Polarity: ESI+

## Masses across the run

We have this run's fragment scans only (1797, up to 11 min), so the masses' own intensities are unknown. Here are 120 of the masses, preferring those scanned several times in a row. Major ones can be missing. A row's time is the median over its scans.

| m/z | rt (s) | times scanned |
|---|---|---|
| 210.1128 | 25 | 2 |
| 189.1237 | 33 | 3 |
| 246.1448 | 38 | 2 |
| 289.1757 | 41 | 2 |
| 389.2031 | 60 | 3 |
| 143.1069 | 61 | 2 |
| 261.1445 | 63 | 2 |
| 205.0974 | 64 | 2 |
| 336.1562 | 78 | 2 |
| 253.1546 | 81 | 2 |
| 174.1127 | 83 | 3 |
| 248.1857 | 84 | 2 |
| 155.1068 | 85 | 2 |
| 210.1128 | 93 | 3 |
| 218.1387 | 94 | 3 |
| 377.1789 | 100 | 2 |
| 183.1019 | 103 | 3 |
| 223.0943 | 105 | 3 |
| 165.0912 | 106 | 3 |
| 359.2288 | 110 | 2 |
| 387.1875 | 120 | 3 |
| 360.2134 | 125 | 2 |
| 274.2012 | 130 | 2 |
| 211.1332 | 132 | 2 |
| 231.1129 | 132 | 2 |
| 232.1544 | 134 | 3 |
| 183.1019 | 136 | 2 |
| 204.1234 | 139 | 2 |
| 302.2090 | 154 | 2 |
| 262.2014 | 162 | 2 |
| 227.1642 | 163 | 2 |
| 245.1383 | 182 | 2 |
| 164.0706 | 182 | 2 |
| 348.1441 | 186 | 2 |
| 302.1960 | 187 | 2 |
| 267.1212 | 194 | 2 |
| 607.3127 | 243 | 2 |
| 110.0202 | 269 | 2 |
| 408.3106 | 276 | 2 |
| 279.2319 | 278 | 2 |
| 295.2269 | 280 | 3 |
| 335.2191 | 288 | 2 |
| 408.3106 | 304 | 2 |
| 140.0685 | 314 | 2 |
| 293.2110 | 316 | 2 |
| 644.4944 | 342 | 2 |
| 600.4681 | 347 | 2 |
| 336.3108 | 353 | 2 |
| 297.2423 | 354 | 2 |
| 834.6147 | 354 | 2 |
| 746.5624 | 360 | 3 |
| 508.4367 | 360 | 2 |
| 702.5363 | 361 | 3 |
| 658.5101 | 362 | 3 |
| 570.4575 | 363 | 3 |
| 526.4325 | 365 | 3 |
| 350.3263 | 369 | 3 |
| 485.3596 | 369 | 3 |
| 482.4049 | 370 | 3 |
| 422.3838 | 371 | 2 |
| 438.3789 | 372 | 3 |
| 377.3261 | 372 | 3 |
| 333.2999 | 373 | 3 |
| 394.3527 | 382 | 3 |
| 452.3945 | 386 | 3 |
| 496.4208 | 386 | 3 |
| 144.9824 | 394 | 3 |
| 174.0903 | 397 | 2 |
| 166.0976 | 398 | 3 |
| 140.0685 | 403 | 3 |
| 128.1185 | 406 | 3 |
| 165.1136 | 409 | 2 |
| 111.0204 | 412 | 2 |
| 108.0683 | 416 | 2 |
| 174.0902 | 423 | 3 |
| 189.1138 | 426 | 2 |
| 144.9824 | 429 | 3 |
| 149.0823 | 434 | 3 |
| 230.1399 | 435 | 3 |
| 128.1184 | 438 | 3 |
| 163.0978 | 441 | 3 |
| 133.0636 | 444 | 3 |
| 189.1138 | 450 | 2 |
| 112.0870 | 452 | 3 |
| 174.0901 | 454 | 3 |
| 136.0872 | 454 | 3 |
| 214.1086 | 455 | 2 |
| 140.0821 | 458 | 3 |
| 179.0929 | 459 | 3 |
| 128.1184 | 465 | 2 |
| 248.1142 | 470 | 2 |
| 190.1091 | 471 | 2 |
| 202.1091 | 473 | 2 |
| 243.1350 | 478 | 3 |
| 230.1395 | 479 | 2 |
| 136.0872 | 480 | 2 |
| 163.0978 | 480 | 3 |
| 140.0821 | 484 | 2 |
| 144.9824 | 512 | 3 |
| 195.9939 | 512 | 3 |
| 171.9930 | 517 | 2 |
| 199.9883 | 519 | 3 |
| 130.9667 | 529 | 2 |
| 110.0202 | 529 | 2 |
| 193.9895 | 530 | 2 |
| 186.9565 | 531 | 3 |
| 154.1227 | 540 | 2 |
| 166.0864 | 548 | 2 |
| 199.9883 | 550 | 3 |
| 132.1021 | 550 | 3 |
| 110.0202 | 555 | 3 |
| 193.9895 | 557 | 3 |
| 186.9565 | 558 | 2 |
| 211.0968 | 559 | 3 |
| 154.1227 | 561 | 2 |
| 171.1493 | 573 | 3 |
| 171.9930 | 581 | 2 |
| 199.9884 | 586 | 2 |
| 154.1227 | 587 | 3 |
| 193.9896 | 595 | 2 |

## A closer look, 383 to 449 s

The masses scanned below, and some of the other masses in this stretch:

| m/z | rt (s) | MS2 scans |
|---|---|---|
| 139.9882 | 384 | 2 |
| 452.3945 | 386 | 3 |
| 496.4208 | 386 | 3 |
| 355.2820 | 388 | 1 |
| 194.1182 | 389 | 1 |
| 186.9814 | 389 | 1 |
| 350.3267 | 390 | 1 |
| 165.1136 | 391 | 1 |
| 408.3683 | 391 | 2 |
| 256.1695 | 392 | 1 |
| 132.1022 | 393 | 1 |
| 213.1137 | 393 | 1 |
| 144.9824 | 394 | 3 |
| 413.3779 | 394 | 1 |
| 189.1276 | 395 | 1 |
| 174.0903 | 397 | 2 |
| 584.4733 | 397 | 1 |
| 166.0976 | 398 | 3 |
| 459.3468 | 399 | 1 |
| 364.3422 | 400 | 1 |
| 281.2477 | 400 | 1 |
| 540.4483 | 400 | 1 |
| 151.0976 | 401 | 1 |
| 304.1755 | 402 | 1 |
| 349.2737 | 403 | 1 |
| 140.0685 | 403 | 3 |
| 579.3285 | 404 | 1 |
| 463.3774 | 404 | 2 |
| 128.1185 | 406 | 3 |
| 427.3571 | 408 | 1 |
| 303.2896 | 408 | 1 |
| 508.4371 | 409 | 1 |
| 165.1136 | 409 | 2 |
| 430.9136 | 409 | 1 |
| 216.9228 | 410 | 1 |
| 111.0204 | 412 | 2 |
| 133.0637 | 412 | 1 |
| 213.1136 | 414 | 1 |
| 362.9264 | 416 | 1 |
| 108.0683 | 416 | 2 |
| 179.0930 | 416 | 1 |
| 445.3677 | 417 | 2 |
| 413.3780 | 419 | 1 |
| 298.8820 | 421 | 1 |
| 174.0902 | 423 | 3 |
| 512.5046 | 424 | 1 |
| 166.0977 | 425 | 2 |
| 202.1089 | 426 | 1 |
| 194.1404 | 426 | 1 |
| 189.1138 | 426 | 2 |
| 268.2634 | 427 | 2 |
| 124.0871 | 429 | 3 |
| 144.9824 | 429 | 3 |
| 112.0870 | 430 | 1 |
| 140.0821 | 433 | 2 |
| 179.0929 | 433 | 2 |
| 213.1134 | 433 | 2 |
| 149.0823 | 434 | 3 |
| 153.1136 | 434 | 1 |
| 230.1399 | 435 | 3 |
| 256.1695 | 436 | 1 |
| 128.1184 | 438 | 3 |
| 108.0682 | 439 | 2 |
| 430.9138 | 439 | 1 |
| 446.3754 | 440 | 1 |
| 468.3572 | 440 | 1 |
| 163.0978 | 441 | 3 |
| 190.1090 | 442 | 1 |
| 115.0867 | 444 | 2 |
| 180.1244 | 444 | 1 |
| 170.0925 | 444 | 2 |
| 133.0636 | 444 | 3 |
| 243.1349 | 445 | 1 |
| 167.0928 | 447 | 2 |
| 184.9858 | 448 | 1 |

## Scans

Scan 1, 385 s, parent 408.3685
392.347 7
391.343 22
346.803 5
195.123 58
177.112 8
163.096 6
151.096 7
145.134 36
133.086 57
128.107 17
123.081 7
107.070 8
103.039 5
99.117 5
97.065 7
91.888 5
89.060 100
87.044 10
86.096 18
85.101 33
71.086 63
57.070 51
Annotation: Precursor loses NH3 to 391.343. Fragment formulas: 391.343 C22H47O5+, 195.123 C8H19O5+, 87.044 C4H7O2+, 85.101 C6H13+, 71.086 C5H11+, 57.070 C4H9+. Tentatively 2-[2-[2-(2-tetradecoxyethoxy)ethoxy]ethoxy]ethanol, CCCCCCCCCCCCCCOCCOCCOCCOCCO or a related isomer (C22H46O5, [M+NH4]+). Estimated probability 0.67. Class: Organooxygen compounds.

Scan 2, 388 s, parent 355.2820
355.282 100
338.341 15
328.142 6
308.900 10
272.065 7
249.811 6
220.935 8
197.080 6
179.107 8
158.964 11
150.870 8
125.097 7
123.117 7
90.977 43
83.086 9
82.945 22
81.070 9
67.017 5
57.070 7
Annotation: The ion is C19H40NaO4+. Another ion of the same compound would help confirm this.

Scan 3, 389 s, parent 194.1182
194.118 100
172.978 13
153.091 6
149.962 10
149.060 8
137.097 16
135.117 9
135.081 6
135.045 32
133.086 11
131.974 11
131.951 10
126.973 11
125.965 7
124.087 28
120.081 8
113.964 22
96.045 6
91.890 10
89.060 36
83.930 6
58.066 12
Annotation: Precursor loses C2H7N to 149.060, C3H9N to 135.045. The ion is C11H16NO2+. This scan alone may not settle the call.

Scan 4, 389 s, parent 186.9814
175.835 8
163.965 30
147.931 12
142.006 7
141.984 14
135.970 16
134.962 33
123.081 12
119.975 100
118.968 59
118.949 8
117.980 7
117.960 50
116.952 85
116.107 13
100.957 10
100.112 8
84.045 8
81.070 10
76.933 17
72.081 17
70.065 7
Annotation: Reads as inorganic or metal-containing ion. Estimated probability 0.80.

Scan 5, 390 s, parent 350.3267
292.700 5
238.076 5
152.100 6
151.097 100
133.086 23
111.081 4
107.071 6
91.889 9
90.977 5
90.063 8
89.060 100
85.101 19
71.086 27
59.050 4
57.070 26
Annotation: Fragments: 151.097 C6H15O4+, 107.071 C4H11O3+, 85.101 C6H13+, 71.086 C5H11+, 59.050 C3H7O+, 57.070 C4H9+. Tentatively 2-[2-(2-tridecoxyethoxy)ethoxy]ethanol, CCCCCCCCCCCCCOCCOCCOCCO or a related isomer (C19H40O4, [M+NH4]+). Estimated probability 0.57. Class: Organooxygen compounds.

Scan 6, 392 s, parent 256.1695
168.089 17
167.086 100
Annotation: The ion is C17H22NO+. Estimated probability 0.99. Class: Benzene and substituted derivatives.

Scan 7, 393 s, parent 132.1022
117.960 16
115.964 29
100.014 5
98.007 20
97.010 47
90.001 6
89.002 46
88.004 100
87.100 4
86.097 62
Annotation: Precursor loses CH2O2 to 86.097. The ion is C6H14NO2+. Some main peaks are unassigned, so the spectrum may be mixed.

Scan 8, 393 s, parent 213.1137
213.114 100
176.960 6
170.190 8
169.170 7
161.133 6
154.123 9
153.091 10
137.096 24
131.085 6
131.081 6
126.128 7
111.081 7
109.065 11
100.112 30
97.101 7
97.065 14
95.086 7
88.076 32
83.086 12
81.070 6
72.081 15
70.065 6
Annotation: Low-mass fragments fit 137.096 C9H13O+, 100.112 C6H14N+, 97.065 C6H9O+, 83.086 C6H11+, 72.081 C4H10N+.

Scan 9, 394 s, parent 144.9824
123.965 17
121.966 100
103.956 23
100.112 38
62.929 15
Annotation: Reads as inorganic or metal-containing ion. Estimated probability 0.80.

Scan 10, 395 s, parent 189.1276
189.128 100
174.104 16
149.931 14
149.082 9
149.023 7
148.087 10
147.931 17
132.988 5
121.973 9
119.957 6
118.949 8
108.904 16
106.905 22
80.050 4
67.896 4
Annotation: Best ion formula, uncertain: C13H17O+. May be an in-source fragment.

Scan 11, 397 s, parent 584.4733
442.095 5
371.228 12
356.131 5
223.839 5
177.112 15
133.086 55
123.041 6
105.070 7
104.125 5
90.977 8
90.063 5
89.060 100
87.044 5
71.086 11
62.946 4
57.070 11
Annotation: Assigned ions: 371.228 C16H35O9+, 177.112 C8H17O4+, 133.086 C6H13O3+, 89.060 C4H9O2+, 71.086 C5H11+, 57.070 C4H9+. Tentatively CCCCCCCCCCCCCCOCCOCCOCCOCCOCCOCCOCCOCCO or a related isomer (C30H62O9, [M+NH4]+). Estimated probability 0.57.

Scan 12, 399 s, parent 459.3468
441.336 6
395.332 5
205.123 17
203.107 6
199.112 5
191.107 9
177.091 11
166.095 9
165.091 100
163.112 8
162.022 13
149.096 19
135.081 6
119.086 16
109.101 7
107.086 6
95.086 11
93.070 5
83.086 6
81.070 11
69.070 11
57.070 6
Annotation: Peaks explained: 205.123 C13H17O2+, 165.091 C10H13O2+, 149.096 C10H13O+. The ion is C29H47O4+. Estimated probability 1.00. Class: Prenol lipids.

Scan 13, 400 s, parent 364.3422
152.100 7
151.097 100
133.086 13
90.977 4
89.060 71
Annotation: Tentatively 2-[2-(2-tetradecoxyethoxy)ethoxy]ethanol, CCCCCCCCCCCCCCOCCOCCOCCO or a related isomer (C20H42O4, [M+NH4]+). Estimated probability 0.59. Class: Organooxygen compounds.

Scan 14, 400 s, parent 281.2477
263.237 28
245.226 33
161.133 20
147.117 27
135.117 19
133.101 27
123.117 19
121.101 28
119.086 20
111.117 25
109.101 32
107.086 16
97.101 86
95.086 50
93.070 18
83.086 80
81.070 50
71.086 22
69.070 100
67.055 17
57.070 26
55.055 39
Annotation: Fragment formulas: 97.101 C7H13+, 83.086 C6H11+, 81.070 C6H9+, 69.070 C5H9+. The ion is C18H33O2+. Estimated probability 1.00. Class: Fatty Acyls.

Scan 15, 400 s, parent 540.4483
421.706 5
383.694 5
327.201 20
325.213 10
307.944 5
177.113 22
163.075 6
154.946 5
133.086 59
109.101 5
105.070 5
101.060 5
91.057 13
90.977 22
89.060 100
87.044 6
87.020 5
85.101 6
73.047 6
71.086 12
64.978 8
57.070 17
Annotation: Tentatively CCCCCCCCCCCCCCOCCOCCOCCOCCOCCOCCOCCO or a related isomer (C28H58O8, [M+NH4]+). This scan alone may not settle the call. Estimated probability 0.55.

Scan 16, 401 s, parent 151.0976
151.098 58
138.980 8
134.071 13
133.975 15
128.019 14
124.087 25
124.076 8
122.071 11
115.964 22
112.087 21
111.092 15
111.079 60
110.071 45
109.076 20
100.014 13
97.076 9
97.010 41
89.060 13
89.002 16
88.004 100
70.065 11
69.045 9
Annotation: Precursor loses NH3 to 134.071, HCN to 124.087. Best ion formula, uncertain: C7H11N4+. This scan alone may not settle the call.

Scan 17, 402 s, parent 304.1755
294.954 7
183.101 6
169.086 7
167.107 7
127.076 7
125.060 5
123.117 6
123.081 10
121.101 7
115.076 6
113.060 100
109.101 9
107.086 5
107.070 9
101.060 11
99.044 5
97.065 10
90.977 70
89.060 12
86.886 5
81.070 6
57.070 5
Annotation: Assigned product ions: 123.081 C8H11O+, 113.060 C6H9O2+, 109.101 C8H13+, 101.060 C5H9O2+, 97.065 C6H9O+, 89.060 C4H9O2+. C14H26NO6+; most likely C14H22O6 as [M+NH4]+. No structure assigned. Estimated probability 0.91.
Structure candidates for C14H22O6 [M+NH4]+, most likely first:
- C=C(C)C(=O)OCCOCCOCCOC(=O)C(=C)C (44%)
- none of these (56%)

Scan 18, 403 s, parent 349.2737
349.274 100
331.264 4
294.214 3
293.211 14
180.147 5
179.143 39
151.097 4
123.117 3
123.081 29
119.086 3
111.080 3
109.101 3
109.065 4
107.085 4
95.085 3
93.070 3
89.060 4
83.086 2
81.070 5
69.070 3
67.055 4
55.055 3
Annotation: Fragments: 293.211 C18H29O3+, 179.143 C12H19O+, 123.081 C8H11O+. The ion is C22H37O3+. Estimated probability 1.00.

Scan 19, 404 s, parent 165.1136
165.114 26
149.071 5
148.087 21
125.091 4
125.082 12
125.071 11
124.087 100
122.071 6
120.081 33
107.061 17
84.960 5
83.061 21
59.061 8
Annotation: Fragments: 148.087 C8H10N3+, 125.082 C5H9N4+, 124.087 C6H10N3+, 107.061 C6H7N2+, 83.061 C4H7N2+, 59.061 C2H7N2+. The ion is C8H13N4+. Estimated probability 1.00.

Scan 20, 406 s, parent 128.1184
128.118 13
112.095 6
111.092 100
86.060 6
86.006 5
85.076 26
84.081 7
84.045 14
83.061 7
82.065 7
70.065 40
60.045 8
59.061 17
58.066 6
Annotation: Fragments: 111.092 C6H11N2+, 85.076 C4H9N2+, 70.065 C4H8N+, 59.061 C2H7N2+. The ion is C6H14N3+. Estimated probability 1.00.
Structure candidates for C6H13N3 [M+H]+, most likely first:
- 2-(2-methyl-4,5-dihydroimidazol-1-yl)ethanamine, CC1=NCCN1CCN (10%)
- none of these (90%)

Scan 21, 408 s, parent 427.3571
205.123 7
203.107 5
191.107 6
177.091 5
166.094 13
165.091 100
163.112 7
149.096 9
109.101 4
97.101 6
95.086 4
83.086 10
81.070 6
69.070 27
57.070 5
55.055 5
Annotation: Peaks explained: 165.091 C10H13O2+, 69.070 C5H9+. The ion is C29H47O2+. Estimated probability 0.99. Class: Prenol lipids.

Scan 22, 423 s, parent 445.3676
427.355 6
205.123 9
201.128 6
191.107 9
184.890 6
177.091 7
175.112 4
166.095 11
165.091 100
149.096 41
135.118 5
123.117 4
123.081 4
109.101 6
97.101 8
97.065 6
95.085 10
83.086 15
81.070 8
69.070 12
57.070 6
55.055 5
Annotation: Fragments: 191.107 C12H15O2+, 165.091 C10H13O2+, 149.096 C10H13O+, 95.085 C7H11+, 83.086 C6H11+, 69.070 C5H9+. The ion is C29H49O3+. Estimated probability 1.00.

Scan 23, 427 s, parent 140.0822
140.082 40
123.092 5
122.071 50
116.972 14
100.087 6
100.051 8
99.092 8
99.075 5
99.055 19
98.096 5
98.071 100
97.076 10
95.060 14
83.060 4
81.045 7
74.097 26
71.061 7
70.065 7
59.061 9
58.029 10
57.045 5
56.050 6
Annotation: Peaks explained: 122.071 C6H8N3+, 99.055 C4H7N2O+, 98.071 C4H8N3+, 97.076 C5H9N2+, 95.060 C5H7N2+, 58.029 C2H4NO+. C6H10N3O+; most likely C6H9N3O as [M+H]+. No structure assigned. Estimated probability 0.91.

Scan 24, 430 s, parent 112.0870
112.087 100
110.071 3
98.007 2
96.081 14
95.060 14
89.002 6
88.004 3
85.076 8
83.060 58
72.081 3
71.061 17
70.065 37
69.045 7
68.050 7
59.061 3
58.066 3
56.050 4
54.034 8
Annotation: Assigned product ions: 83.060 C4H7N2+, 71.061 C3H7N2+, 70.065 C4H8N+. The ion is C5H10N3+. Estimated probability 1.00.

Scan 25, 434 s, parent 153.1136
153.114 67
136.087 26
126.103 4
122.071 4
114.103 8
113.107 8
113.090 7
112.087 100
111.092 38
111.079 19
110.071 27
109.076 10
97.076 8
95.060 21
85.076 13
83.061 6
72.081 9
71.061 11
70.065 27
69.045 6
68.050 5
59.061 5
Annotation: Fragment formulas: 112.087 C5H10N3+, 111.092 C6H11N2+, 110.071 C5H8N3+, 70.065 C4H8N+. The ion is C7H13N4+. Estimated probability 1.00.

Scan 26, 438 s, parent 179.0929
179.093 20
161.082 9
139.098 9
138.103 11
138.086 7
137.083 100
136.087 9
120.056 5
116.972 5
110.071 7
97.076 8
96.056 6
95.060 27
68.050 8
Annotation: The ion is C8H11N4O+. Estimated probability 0.96.

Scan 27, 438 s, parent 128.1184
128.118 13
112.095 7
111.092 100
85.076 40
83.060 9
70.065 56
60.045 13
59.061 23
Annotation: Fragments: 111.092 C6H11N2+, 85.076 C4H9N2+, 83.060 C4H7N2+, 70.065 C4H8N+, 59.061 C2H7N2+. The ion is C6H14N3+. Estimated probability 1.00.
Structure candidates for C6H13N3 [M+H]+, most likely first:
- 2-(2-methyl-4,5-dihydroimidazol-1-yl)ethanamine, CC1=NCCN1CCN (10%)
- none of these (90%)

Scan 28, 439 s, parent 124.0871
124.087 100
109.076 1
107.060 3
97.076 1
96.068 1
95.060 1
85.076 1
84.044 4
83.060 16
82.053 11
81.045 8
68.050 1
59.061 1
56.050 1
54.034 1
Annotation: Fragment formulas: 107.060 C6H7N2+, 83.060 C4H7N2+, 81.045 C4H5N2+, 68.050 C4H6N+. The ion is C6H10N3+. Estimated probability 1.00.

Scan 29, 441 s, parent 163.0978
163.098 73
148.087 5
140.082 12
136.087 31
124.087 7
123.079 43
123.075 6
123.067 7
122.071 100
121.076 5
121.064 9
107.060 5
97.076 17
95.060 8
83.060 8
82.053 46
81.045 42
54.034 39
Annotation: Assigned ions: 122.071 C6H8N3+, 81.045 C4H5N2+. The ion is C8H11N4+. Estimated probability 1.00.

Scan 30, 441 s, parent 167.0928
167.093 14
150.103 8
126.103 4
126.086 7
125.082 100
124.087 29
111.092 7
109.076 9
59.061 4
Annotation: Assigned product ions: 125.082 C5H9N4+, 124.087 C6H10N3+, 109.076 C6H9N2+. C7H11N4O+; most likely C7H10N4O as [M+H]+. No structure assigned. Estimated probability 0.94.
Structure candidates for C7H10N4O [M+H]+, most likely first:
- CC(=O)Nc1nc(C)nc(C)n1 (in silico) (6%)
- CC(=O)Nc1nnc(C)c(C)n1 (in silico) (5%)
- N-[6-(methylamino)pyrimidin-4-yl]acetamide, CNc1cc(NC(C)=O)ncn1 (4%)
- none of these (85%)

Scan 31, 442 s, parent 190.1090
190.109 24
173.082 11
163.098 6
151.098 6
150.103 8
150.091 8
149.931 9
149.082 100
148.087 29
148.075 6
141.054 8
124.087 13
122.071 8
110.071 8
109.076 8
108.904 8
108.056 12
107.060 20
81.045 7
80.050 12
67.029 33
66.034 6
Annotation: Peaks explained: 149.082 C7H9N4+, 148.087 C8H10N3+, 107.060 C6H7N2+, 67.029 C3H3N2+. The ion is C9H12N5+. Estimated probability 0.99.

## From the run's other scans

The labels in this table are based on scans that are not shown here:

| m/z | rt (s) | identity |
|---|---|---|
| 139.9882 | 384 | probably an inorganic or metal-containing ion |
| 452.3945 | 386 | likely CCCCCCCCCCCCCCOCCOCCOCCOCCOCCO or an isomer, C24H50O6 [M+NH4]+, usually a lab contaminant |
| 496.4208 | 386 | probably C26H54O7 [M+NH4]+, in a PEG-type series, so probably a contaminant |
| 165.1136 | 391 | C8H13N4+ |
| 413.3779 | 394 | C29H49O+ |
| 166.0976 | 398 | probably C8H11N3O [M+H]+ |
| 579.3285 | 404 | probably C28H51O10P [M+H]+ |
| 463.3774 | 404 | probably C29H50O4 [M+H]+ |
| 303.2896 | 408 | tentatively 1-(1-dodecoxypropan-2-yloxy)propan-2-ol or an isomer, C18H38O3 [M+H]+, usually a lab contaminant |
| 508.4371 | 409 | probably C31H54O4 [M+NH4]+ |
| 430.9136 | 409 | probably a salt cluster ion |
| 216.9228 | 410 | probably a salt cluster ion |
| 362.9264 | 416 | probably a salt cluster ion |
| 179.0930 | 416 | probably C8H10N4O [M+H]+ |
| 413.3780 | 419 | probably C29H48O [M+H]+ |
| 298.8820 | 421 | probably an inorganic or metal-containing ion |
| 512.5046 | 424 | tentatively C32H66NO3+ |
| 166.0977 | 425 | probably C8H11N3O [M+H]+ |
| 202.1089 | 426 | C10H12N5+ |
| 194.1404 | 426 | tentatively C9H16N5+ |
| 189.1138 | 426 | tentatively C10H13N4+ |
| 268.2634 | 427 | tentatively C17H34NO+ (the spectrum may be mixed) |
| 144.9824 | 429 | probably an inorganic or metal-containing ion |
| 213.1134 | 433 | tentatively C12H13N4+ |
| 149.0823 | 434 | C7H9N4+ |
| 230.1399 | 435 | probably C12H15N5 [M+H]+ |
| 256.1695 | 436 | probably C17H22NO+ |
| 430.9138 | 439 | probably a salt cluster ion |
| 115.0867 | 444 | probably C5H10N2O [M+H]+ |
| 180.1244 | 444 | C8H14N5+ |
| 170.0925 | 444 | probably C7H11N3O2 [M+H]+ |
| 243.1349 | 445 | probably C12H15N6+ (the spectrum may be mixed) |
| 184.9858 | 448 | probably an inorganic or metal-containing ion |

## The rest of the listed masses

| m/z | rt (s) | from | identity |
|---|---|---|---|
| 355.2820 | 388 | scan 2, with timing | probably [M+Na]+ of the molecule that gives 350.3267 (tentatively 2-[2-(2-tridecoxyethoxy)ethoxy]ethanol or an isomer), usually a lab contaminant |
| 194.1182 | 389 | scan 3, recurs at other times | probably C11H16NO2+ (perhaps background, or a peak's tail) |
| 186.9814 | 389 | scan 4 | probably an inorganic or metal-containing ion |
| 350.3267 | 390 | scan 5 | tentatively 2-[2-(2-tridecoxyethoxy)ethoxy]ethanol or an isomer, C19H40O4 [M+NH4]+, usually a lab contaminant |
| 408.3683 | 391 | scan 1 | tentatively 2-[2-[2-(2-tetradecoxyethoxy)ethoxy]ethoxy]ethanol or an isomer, C22H46O5 [M+NH4]+, usually a lab contaminant |
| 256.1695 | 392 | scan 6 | C17H22NO+ |
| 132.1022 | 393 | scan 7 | probably C6H14NO2+ (the spectrum may be mixed) |
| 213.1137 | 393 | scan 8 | unknown |
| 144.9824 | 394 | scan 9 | probably an inorganic or metal-containing ion |
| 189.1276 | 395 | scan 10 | tentatively C13H17O+ |
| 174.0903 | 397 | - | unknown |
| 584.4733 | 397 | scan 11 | tentatively CCCCCCCCCCCCCCOCCOCCOCCOCCOCCOCCOCCOCCO or an isomer, C30H62O9 [M+NH4]+, usually a lab contaminant |
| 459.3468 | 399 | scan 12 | C29H47O4+ |
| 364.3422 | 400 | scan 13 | tentatively 2-[2-(2-tetradecoxyethoxy)ethoxy]ethanol or an isomer, C20H42O4 [M+NH4]+, usually a lab contaminant |
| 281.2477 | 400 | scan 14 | C18H33O2+ |
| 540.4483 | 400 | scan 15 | tentatively CCCCCCCCCCCCCCOCCOCCOCCOCCOCCOCCOCCO or an isomer, C28H58O8 [M+NH4]+, usually a lab contaminant |
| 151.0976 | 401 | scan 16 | tentatively C7H11N4+ |
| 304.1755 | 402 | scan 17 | probably C14H22O6 [M+NH4]+ |
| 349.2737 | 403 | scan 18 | C22H37O3+ |
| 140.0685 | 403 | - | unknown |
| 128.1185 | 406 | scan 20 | C6H14N3+ |
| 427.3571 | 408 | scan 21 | C29H47O2+ |
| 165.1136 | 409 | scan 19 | C8H13N4+ |
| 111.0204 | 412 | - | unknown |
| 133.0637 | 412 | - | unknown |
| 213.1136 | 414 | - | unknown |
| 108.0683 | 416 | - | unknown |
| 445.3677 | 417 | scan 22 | C29H49O3+ |
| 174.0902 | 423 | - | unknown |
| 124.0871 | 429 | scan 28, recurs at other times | C6H10N3+ (perhaps background, or a peak's tail) |
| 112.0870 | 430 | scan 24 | C5H10N3+ |
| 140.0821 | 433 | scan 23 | probably C6H9N3O [M+H]+ |
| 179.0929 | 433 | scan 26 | C8H11N4O+ |
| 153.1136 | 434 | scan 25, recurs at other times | C7H13N4+ (perhaps background, or a peak's tail) |
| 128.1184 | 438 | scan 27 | C6H14N3+ |
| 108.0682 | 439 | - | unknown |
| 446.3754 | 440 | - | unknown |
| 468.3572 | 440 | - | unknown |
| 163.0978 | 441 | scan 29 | C8H11N4+ |
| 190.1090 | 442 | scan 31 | C9H12N5+ |
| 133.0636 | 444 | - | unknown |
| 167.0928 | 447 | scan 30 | probably C7H10N4O [M+H]+ |

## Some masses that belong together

- At 390 s, 2 masses probably come from one molecule, tentatively 2-[2-(2-tridecoxyethoxy)ethoxy]ethanol or an isomer (C19H40O4), usually a lab contaminant: 350.3267 [M+NH4]+ and 355.2820 [M+Na]+.